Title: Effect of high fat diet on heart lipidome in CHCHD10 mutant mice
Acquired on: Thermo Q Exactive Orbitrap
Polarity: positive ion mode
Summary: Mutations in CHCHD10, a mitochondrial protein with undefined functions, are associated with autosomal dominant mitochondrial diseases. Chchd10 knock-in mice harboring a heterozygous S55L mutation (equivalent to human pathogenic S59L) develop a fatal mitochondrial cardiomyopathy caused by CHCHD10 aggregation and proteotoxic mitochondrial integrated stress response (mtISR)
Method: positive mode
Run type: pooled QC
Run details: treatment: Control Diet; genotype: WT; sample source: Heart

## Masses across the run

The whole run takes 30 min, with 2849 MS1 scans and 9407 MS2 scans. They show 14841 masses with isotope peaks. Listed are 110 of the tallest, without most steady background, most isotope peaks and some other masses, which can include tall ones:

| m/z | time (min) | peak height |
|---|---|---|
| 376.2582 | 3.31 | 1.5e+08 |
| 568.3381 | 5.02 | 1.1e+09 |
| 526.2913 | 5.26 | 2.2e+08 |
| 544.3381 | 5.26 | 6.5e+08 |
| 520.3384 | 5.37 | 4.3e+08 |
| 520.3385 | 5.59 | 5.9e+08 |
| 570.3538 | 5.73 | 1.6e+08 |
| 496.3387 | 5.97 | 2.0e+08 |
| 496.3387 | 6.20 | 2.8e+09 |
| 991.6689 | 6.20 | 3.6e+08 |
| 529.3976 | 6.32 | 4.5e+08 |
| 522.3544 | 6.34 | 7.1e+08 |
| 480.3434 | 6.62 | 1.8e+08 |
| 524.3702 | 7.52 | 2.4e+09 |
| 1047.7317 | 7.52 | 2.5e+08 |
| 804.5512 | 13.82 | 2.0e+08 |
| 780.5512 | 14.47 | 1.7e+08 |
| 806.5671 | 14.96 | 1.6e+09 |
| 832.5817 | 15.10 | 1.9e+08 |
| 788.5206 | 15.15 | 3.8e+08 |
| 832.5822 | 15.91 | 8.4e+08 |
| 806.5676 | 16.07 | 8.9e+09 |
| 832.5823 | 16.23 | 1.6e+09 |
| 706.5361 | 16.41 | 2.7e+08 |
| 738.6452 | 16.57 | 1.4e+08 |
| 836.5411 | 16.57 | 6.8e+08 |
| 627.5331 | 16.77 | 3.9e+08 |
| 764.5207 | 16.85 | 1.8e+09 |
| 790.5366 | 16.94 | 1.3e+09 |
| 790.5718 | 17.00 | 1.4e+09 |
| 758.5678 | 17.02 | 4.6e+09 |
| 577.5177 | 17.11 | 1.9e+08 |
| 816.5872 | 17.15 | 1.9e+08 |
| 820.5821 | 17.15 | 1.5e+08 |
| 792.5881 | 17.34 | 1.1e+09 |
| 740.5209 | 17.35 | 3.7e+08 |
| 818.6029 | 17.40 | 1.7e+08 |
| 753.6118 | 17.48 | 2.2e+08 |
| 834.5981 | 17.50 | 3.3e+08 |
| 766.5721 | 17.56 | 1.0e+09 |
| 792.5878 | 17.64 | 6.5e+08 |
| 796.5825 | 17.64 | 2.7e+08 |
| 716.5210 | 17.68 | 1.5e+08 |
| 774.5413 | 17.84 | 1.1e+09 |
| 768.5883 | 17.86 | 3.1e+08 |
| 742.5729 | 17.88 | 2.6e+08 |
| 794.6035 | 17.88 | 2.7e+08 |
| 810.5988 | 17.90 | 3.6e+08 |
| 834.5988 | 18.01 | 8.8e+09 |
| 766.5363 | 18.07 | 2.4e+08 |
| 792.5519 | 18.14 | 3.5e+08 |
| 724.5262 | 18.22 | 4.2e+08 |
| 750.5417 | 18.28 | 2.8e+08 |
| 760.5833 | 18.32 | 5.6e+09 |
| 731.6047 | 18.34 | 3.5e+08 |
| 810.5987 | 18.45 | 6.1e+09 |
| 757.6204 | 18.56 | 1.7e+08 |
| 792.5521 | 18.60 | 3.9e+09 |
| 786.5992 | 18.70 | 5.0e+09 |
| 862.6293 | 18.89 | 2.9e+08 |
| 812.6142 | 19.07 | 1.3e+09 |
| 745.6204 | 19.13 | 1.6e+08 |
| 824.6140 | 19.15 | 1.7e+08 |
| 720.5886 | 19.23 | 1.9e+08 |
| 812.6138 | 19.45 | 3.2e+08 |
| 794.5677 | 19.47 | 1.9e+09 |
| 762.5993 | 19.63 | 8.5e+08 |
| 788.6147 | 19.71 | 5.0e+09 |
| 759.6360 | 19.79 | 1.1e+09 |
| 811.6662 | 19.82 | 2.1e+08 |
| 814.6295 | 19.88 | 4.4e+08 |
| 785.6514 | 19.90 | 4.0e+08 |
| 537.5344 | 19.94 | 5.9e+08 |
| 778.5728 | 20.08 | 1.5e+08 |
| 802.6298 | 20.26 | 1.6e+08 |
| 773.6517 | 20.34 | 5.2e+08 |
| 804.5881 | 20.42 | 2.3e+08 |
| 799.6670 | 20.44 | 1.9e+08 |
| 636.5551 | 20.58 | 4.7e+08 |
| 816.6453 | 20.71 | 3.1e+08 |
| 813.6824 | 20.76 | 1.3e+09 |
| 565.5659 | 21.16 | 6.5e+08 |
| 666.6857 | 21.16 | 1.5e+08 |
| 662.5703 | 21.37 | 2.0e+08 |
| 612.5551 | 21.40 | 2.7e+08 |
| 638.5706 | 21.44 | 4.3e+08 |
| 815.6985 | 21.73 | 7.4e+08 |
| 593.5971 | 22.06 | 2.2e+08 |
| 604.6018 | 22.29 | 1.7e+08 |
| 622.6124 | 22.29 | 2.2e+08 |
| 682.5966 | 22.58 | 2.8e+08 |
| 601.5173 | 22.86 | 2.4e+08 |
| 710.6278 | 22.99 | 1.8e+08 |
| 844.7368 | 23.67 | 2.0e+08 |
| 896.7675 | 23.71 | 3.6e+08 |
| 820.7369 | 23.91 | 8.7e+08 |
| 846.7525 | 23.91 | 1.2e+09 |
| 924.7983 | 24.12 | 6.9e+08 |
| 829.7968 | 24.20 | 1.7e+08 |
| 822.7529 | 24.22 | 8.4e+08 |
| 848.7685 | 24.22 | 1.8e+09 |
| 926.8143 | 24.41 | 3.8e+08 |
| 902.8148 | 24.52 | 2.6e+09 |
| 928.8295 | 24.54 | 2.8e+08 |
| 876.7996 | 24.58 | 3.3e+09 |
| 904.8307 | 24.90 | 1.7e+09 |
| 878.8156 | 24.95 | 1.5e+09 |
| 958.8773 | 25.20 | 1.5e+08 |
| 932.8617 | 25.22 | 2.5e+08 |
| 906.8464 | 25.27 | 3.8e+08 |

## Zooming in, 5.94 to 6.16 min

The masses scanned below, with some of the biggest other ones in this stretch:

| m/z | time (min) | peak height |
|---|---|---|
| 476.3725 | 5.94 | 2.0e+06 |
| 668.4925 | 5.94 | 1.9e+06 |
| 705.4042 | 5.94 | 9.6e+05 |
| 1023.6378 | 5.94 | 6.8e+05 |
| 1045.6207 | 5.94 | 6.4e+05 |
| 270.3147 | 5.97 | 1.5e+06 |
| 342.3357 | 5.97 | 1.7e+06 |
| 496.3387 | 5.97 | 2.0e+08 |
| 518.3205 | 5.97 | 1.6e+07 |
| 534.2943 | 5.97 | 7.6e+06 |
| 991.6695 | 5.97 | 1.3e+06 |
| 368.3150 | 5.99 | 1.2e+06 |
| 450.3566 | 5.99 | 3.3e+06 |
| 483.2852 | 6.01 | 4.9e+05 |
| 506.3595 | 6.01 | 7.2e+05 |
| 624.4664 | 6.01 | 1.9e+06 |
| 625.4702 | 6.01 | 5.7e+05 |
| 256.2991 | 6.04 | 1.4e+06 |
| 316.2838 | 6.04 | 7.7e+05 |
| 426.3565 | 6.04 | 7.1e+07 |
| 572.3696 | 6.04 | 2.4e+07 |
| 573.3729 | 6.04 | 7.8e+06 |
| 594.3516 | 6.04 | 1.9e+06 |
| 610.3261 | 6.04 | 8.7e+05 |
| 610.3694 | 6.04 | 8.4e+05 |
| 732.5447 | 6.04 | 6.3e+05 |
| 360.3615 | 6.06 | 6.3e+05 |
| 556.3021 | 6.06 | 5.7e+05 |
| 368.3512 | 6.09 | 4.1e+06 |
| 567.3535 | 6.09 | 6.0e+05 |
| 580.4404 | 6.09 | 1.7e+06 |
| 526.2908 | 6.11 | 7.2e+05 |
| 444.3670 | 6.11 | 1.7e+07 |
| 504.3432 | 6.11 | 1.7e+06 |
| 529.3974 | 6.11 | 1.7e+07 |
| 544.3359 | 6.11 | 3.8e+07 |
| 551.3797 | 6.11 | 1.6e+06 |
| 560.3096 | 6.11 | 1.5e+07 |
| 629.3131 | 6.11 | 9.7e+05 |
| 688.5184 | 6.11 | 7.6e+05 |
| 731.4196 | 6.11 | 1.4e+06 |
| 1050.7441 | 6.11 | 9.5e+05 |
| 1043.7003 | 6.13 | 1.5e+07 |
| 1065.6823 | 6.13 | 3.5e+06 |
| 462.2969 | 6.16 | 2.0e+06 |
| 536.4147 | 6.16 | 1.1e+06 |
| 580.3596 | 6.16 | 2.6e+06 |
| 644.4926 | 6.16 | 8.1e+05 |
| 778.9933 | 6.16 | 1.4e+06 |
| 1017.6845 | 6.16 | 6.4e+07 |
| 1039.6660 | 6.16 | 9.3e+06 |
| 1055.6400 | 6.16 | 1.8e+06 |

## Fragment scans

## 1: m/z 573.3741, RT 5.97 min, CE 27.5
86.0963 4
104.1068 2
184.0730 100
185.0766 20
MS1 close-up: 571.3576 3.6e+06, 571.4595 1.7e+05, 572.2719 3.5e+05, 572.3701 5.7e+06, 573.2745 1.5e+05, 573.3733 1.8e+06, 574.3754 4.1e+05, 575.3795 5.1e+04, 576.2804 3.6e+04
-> [M+H]+ of LPC 22:4, C30H54NO7P. The selected precursor is its M+1 isotope peak. Estimated probability 0.92.

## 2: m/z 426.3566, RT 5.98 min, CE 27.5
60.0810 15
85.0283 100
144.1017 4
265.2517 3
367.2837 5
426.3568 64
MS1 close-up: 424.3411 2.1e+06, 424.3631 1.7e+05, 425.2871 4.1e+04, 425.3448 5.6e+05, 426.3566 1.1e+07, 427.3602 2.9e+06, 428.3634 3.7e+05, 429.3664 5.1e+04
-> Composition C25H48NO4+; not identified further. Estimated probability 1.00. Likely class: Fatty Acyls.
Peaks:
  426.3568 C25H48NO4+ (precursor)
  367.2837 C22H39O4+ (loss of C3H9N)
  85.0283 C4H5O2+
  60.0810 C3H10N+

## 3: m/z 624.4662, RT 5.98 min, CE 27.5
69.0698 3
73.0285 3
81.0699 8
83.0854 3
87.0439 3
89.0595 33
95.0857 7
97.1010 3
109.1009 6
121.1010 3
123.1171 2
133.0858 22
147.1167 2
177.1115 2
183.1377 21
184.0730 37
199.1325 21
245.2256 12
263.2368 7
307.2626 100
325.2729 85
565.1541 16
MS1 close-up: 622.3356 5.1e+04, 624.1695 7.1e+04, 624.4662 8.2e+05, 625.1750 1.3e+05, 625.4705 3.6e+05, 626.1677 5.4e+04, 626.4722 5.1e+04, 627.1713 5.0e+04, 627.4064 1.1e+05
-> Small ions: 133.0858 C6H13O3+, 109.1009 C8H13+, 95.0857 C7H11+, 89.0595 C4H9O2+, 81.0699 C6H9+. Commonly read as 133.0858 (polyethylene glycol unit), 89.0595 (polyethylene glycol unit), though other structures fit.

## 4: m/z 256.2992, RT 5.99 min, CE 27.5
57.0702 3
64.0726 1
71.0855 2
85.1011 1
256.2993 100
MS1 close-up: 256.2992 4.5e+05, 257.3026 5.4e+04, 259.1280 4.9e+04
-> Composition C17H38N+; not identified further. Estimated probability 1.00. Likely class: Organonitrogen compounds.
Peaks:
  256.2993 C17H38N+ (precursor)
  85.1011 C6H13+ (loss of C11H25N)
  71.0855 C5H11+ (loss of C12H27N)
  57.0702 C4H9+ (loss of C13H29N)

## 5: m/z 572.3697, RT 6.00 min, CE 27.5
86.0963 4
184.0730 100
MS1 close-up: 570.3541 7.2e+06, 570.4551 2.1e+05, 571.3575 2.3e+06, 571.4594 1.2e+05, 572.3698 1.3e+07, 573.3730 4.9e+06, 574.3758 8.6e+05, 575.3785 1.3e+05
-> Likely the lipid LPC 22:4 (C30H54NO7P, [M+H]+). Estimated probability 0.81.

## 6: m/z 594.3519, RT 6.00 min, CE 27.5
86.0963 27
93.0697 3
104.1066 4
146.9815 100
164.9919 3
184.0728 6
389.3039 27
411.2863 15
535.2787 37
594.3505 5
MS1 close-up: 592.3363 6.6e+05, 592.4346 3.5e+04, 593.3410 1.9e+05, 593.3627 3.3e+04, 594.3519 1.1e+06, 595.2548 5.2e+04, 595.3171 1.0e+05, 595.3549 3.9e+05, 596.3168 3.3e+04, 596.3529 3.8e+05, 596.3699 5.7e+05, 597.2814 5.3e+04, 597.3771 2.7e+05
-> Elutes with scan 5, and together they fit one molecule, C30H54NO7P, as [M+H]+ there and [M+Na]+ here. [M+Na]+ of LPC 22:4, C30H54NO7P. Estimated probability 0.93.
Peaks:
  594.3505 C30H54NNaO7P+ (precursor)
  535.2787 C27H45NaO7P+ (loss of C3H9N)
  389.3039 C25H41O3+
  146.9815 C2H5NaO4P+
  104.1066 C5H14NO+
  86.0963 C5H12N+

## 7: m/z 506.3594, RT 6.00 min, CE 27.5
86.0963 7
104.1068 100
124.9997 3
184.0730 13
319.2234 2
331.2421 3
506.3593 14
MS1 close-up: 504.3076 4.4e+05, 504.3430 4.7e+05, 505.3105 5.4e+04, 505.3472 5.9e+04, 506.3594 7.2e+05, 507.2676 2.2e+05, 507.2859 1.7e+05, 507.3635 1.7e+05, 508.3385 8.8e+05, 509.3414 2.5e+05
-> Likely the lipid LPC O-18:2 (C26H52NO6P, [M+H]+). Estimated probability 0.78.
Peaks:
  506.3593 C26H53NO6P+ (precursor)
  104.1068 C5H14NO+
  86.0963 C5H12N+

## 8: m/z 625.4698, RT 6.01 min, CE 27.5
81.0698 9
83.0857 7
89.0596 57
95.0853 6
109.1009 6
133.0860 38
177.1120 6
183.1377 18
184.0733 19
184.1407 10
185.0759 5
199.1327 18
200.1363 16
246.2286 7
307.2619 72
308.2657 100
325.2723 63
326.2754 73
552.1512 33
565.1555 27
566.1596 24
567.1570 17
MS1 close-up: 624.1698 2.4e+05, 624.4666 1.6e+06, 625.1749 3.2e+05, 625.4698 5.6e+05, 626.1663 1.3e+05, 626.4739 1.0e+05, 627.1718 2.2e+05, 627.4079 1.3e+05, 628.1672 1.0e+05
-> Composition C32H66NO10+; not identified further. The selected precursor is its M+1 isotope peak.

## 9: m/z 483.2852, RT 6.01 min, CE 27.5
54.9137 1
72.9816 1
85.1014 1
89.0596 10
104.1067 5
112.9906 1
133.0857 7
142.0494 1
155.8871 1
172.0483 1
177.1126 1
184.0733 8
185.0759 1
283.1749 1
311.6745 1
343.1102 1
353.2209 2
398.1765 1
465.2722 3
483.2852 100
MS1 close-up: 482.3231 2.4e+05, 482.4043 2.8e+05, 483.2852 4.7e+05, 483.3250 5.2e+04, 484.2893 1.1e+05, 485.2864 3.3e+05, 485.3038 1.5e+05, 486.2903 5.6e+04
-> Small ions: 142.0494 C6H8NO3+, 133.0857 C6H13O3+, 104.1067 C5H14NO+, 89.0596 C4H9O2+, 85.1014 C6H13+. Commonly read as 133.0857 (polyethylene glycol unit), 104.1067 (choline), 89.0596 (polyethylene glycol unit), though other structures fit.

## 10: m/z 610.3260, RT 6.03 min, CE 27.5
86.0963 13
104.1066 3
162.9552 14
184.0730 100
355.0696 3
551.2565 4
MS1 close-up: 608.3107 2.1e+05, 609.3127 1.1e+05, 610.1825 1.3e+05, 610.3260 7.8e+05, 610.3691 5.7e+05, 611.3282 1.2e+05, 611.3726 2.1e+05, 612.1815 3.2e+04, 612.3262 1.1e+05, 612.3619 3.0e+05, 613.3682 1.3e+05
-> Elutes with scan 5, and together they fit one molecule, C30H54NO7P, as [M+H]+ there and [M+K]+ here. Likely the lipid LPC 22:4 (C30H54NO7P, [M+K]+). Another ion of the same compound would help confirm this. Estimated probability 0.86.
Peaks:
  162.9552 C2H5KO4P+
  86.0963 C5H12N+

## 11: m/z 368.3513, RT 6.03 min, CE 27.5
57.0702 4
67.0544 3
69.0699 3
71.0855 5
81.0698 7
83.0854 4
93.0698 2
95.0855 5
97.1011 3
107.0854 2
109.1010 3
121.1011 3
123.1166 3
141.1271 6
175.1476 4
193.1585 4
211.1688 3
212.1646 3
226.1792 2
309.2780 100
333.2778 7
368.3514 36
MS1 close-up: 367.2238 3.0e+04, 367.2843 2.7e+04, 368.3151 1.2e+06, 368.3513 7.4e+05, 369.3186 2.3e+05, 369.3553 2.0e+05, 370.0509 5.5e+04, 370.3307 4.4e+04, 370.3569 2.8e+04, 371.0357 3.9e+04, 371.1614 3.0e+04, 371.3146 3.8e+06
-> Tentatively the lipid FA 18:1 ester of choline (C23H46NO2, [M]+). Estimated probability 0.61. The spectrum may be mixed.
Peaks:
  368.3514 C23H46NO2+ (precursor)
  309.2780 C20H37O2+ (loss of C3H9N)
  193.1585 C13H21O+
  175.1476 C13H19+
  141.1271 C9H17O+
  95.0855 C7H11+
  81.0698 C6H9+
  71.0855 C5H11+

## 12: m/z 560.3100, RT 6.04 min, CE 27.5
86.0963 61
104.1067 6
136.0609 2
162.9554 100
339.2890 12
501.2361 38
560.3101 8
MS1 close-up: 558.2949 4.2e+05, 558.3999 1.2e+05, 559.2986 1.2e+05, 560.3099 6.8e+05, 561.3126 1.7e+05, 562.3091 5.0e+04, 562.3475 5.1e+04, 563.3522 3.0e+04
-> Likely the lipid LPC 18:1 (C26H52NO7P, [M+K]+). Estimated probability 0.83.
Peaks:
  560.3101 C26H52KNO7P+ (precursor)
  501.2361 C23H43KO7P+ (loss of C3H9N)
  339.2890 C21H39O3+
  162.9554 C2H5KO4P+
  104.1067 C5H14NO+
  86.0963 C5H12N+

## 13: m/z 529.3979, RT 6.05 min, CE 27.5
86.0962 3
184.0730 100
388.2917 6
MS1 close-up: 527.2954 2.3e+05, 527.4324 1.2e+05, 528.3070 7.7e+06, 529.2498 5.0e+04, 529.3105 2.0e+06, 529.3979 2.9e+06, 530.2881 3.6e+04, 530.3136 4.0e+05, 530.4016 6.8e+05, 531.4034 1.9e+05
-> Formula candidates: C32H53N2O4+ 0.13.

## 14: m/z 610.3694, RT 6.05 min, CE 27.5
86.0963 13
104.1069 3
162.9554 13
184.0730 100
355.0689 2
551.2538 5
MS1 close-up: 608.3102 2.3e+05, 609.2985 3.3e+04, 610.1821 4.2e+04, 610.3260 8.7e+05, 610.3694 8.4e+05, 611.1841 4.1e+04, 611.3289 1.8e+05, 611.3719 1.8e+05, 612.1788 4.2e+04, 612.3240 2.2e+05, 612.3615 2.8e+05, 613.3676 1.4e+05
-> Likely formula C29H56NO10P ([M+H]+, ion C29H57NO10P+). Estimated probability 0.89. Likely class: Glycerophospholipids. The spectrum may be mixed.
Peaks:
  86.0963 C5H12N+

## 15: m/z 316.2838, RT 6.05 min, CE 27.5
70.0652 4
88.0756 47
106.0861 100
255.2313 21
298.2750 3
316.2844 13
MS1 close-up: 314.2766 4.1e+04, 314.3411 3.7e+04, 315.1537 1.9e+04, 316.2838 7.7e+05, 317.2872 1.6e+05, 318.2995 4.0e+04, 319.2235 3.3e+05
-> [M+H]+ of C18H37NO3; probably N,N-bis(2-hydroxyethyl)tetradecanamide, CCCCCCCCCCCCCC(=O)N(CCO)CCO or a near isomer. Estimated probability 0.73. Likely class: Fatty Acyls.
Peaks:
  316.2844 C18H38NO3+ (precursor)
  255.2313 C16H31O2+ (loss of C2H7NO)
  106.0861 C4H12NO2+
  88.0756 C4H10NO+
  70.0652 C4H8N+

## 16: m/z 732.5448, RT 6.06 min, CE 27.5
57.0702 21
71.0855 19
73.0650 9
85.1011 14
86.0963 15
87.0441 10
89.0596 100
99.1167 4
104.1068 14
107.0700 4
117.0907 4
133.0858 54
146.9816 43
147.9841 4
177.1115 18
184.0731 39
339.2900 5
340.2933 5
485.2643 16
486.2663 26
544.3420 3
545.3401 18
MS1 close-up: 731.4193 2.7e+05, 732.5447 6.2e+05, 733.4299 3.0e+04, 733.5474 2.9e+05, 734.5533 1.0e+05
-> Small ions: 133.0858 C6H13O3+, 104.1068 C5H14NO+, 89.0596 C4H9O2+, 87.0441 C4H7O2+, 86.0963 C5H12N+, 85.1011 C6H13+, 73.0650 C4H9O+, 71.0855 C5H11+, 57.0702 C4H9+. Commonly read as 133.0858 (polyethylene glycol unit), 89.0596 (polyethylene glycol unit), though other structures fit.

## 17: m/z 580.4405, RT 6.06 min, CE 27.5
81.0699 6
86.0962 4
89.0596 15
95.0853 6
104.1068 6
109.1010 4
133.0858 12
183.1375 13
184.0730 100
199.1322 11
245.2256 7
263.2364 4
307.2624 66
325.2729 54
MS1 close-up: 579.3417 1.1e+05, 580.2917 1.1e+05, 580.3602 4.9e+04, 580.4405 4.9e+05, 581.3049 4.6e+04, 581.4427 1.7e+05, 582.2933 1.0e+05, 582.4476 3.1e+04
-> Small ions: 133.0858 C6H13O3+, 104.1068 C5H14NO+, 95.0853 C7H11+, 89.0596 C4H9O2+, 81.0699 C6H9+.

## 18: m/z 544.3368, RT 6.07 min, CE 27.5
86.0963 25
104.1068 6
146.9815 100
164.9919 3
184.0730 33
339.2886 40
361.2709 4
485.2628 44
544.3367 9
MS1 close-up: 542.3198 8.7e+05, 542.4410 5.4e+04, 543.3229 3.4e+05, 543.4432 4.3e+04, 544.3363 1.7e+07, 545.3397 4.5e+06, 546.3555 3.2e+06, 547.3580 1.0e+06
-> Appears at about the same time as scan 12, and the two masses fit one molecule, C26H52NO7P, as [M+K]+ there and [M+Na]+ here. Likely the lipid LPC 18:1 (C26H52NO7P, [M+Na]+). Estimated probability 0.81.
Peaks:
  544.3367 C26H52NNaO7P+ (precursor)
  485.2628 C23H43NaO7P+ (loss of C3H9N)
  339.2886 C21H39O3+
  146.9815 C2H5NaO4P+
  104.1068 C5H14NO+
  86.0963 C5H12N+

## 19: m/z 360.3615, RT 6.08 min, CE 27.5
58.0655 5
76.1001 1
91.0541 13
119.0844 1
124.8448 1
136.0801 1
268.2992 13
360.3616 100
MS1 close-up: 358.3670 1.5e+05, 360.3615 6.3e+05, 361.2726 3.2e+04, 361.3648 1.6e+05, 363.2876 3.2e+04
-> Composition C25H46N+; not identified further. Estimated probability 1.00. Likely class: Benzene and substituted derivatives.
Peaks:
  360.3616 C25H46N+ (precursor)
  268.2992 C18H38N+ (loss of C7H8)
  119.0844 C9H11+
  91.0541 C7H7+
  58.0655 C3H8N+

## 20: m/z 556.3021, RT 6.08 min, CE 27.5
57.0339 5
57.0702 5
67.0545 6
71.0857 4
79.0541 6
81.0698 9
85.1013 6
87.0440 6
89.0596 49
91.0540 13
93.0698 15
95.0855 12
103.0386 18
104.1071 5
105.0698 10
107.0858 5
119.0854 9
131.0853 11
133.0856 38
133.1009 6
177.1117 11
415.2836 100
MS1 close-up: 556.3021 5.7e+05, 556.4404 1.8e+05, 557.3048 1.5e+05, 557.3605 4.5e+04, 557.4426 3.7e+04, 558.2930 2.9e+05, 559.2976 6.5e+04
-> Tentative composition C28H47NO8P+. Estimated probability 0.77. Likely class: Glycerophospholipids.
Peaks:
  415.2836 C26H39O4+ (loss of C2H8NO4P)
  133.1009 C10H13+
  131.0853 C10H11+
  119.0854 C9H11+
  107.0858 C8H11+
  105.0698 C8H9+
  104.1071 C5H14NO+
  103.0386 C4H7O3+
  95.0855 C7H11+
  93.0698 C7H9+
  91.0540 C7H7+
  87.0440 C4H7O2+
  85.1013 C6H13+
  81.0698 C6H9+
  79.0541 C6H7+
  71.0857 C5H11+
  67.0545 C5H7+
  57.0702 C4H9+
  57.0339 C3H5O+

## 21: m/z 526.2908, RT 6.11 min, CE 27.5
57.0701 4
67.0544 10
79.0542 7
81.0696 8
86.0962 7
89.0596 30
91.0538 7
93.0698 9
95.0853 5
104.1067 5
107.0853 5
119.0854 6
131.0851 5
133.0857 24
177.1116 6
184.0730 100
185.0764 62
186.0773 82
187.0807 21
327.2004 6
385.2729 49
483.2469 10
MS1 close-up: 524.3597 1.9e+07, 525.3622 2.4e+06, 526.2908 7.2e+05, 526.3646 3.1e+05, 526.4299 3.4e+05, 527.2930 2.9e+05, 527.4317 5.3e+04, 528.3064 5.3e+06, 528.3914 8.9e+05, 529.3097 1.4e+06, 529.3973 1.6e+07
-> Composition C27H45NO7P+; not identified further. Estimated probability 0.96. Likely class: Glycerophospholipids.
Peaks:
  385.2729 C25H37O3+ (loss of C2H8NO4P)
  131.0851 C10H11+
  119.0854 C9H11+
  107.0853 C8H11+
  104.1067 C5H14NO+
  95.0853 C7H11+
  93.0698 C7H9+
  91.0538 C7H7+
  86.0962 C5H12N+
  81.0696 C6H9+
  79.0542 C6H7+
  67.0544 C5H7+
  57.0701 C4H9+

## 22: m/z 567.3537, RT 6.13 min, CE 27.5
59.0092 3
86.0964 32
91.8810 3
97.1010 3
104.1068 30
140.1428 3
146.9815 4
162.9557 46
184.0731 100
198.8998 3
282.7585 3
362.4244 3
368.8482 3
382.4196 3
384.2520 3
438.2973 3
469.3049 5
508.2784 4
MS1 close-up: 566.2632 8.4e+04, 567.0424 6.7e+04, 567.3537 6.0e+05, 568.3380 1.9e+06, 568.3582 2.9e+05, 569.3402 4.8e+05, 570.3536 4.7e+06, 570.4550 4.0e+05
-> Small ions: 104.1068 C5H14NO+, 86.0964 C5H12N+. Commonly read as 104.1068 (choline), though other structures fit.

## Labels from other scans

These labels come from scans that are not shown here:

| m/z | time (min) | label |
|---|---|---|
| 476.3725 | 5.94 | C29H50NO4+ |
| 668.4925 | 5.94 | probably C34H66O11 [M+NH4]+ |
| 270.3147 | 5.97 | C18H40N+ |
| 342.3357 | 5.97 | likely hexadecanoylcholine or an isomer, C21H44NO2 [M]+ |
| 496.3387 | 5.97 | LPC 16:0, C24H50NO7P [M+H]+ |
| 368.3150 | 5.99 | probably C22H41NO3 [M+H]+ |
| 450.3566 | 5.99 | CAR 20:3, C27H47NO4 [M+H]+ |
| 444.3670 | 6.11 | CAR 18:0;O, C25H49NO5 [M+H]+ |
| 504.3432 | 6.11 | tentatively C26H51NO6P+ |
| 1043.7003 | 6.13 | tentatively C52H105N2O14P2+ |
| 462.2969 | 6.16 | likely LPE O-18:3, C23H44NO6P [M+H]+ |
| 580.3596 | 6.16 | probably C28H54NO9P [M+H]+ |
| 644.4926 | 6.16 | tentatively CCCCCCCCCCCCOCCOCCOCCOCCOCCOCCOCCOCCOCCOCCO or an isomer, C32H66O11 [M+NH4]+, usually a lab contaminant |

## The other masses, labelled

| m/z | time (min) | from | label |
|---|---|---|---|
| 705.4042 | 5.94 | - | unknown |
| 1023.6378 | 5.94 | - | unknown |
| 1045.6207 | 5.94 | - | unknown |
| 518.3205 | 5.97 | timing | probably [M+Na]+ of the molecule that gives 496.3387 (LPC 16:0) |
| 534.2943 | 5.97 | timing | probably [M+K]+ of the molecule that gives 496.3387 (LPC 16:0) |
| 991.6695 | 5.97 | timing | probably [2M+H]+ of the molecule that gives 496.3387 (LPC 16:0) |
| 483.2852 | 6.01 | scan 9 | unknown |
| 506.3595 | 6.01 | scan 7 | likely LPC O-18:2, C26H52NO6P [M+H]+ |
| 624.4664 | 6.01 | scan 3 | unknown |
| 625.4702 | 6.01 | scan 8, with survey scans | probably an isotope peak of 624.4664 |
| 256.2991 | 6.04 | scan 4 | C17H38N+ |
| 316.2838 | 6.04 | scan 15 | likely N,N-bis(2-hydroxyethyl)tetradecanamide or an isomer, C18H37NO3 [M+H]+, usually a lab contaminant |
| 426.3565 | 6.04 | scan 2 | C25H48NO4+ |
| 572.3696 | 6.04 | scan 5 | likely LPC 22:4, C30H54NO7P [M+H]+ |
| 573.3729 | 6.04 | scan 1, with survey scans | probably an isotope peak of 572.3696 |
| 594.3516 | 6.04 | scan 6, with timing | probably [M+Na]+ of the molecule that gives 572.3696 (likely LPC 22:4) |
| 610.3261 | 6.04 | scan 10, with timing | probably [M+K]+ of the molecule that gives 572.3696 (likely LPC 22:4) |
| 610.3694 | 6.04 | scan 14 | probably C29H56NO10P [M+H]+ (the spectrum may be mixed) |
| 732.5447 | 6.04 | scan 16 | unknown |
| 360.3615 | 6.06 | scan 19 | C25H46N+ |
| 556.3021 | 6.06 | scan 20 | tentatively C28H47NO8P+ |
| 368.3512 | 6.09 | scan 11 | tentatively FA 18:1 ester of choline, C23H46NO2 [M]+ (the spectrum may be mixed) |
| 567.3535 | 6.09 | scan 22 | unknown |
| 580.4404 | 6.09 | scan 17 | unknown |
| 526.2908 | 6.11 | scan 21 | C27H45NO7P+ |
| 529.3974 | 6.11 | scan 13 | unknown |
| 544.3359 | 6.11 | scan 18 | likely LPC 18:1, C26H52NO7P [M+Na]+ |
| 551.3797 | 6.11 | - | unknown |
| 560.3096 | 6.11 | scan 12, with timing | probably [M+K]+ of the molecule that gives 544.3359 (likely LPC 18:1) |
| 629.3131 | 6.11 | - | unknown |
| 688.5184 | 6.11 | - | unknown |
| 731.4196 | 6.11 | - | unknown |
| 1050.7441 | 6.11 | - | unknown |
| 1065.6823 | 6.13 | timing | probably [2M+Na]+ of the molecule that gives 544.3359 (likely LPC 18:1) |
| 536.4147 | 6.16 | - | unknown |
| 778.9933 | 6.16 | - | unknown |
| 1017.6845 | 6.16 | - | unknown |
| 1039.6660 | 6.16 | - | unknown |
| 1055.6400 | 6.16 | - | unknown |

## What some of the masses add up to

- At 5.97 min, 4 masses probably come from one molecule, LPC 16:0 (C24H50NO7P): 496.3387 [M+H]+, 518.3205 [M+Na]+, 534.2943 [M+K]+ and 991.6695 [2M+H]+.
- At 6.04 min, 3 masses probably come from one molecule, likely LPC 22:4 (C30H54NO7P): 572.3696 [M+H]+, 594.3516 [M+Na]+ and 610.3261 [M+K]+.
- At 6.11 min, 3 masses probably come from one molecule, likely LPC 18:1 (C26H52NO7P): 544.3359 [M+Na]+, 560.3096 [M+K]+ and 1065.6823 [2M+Na]+.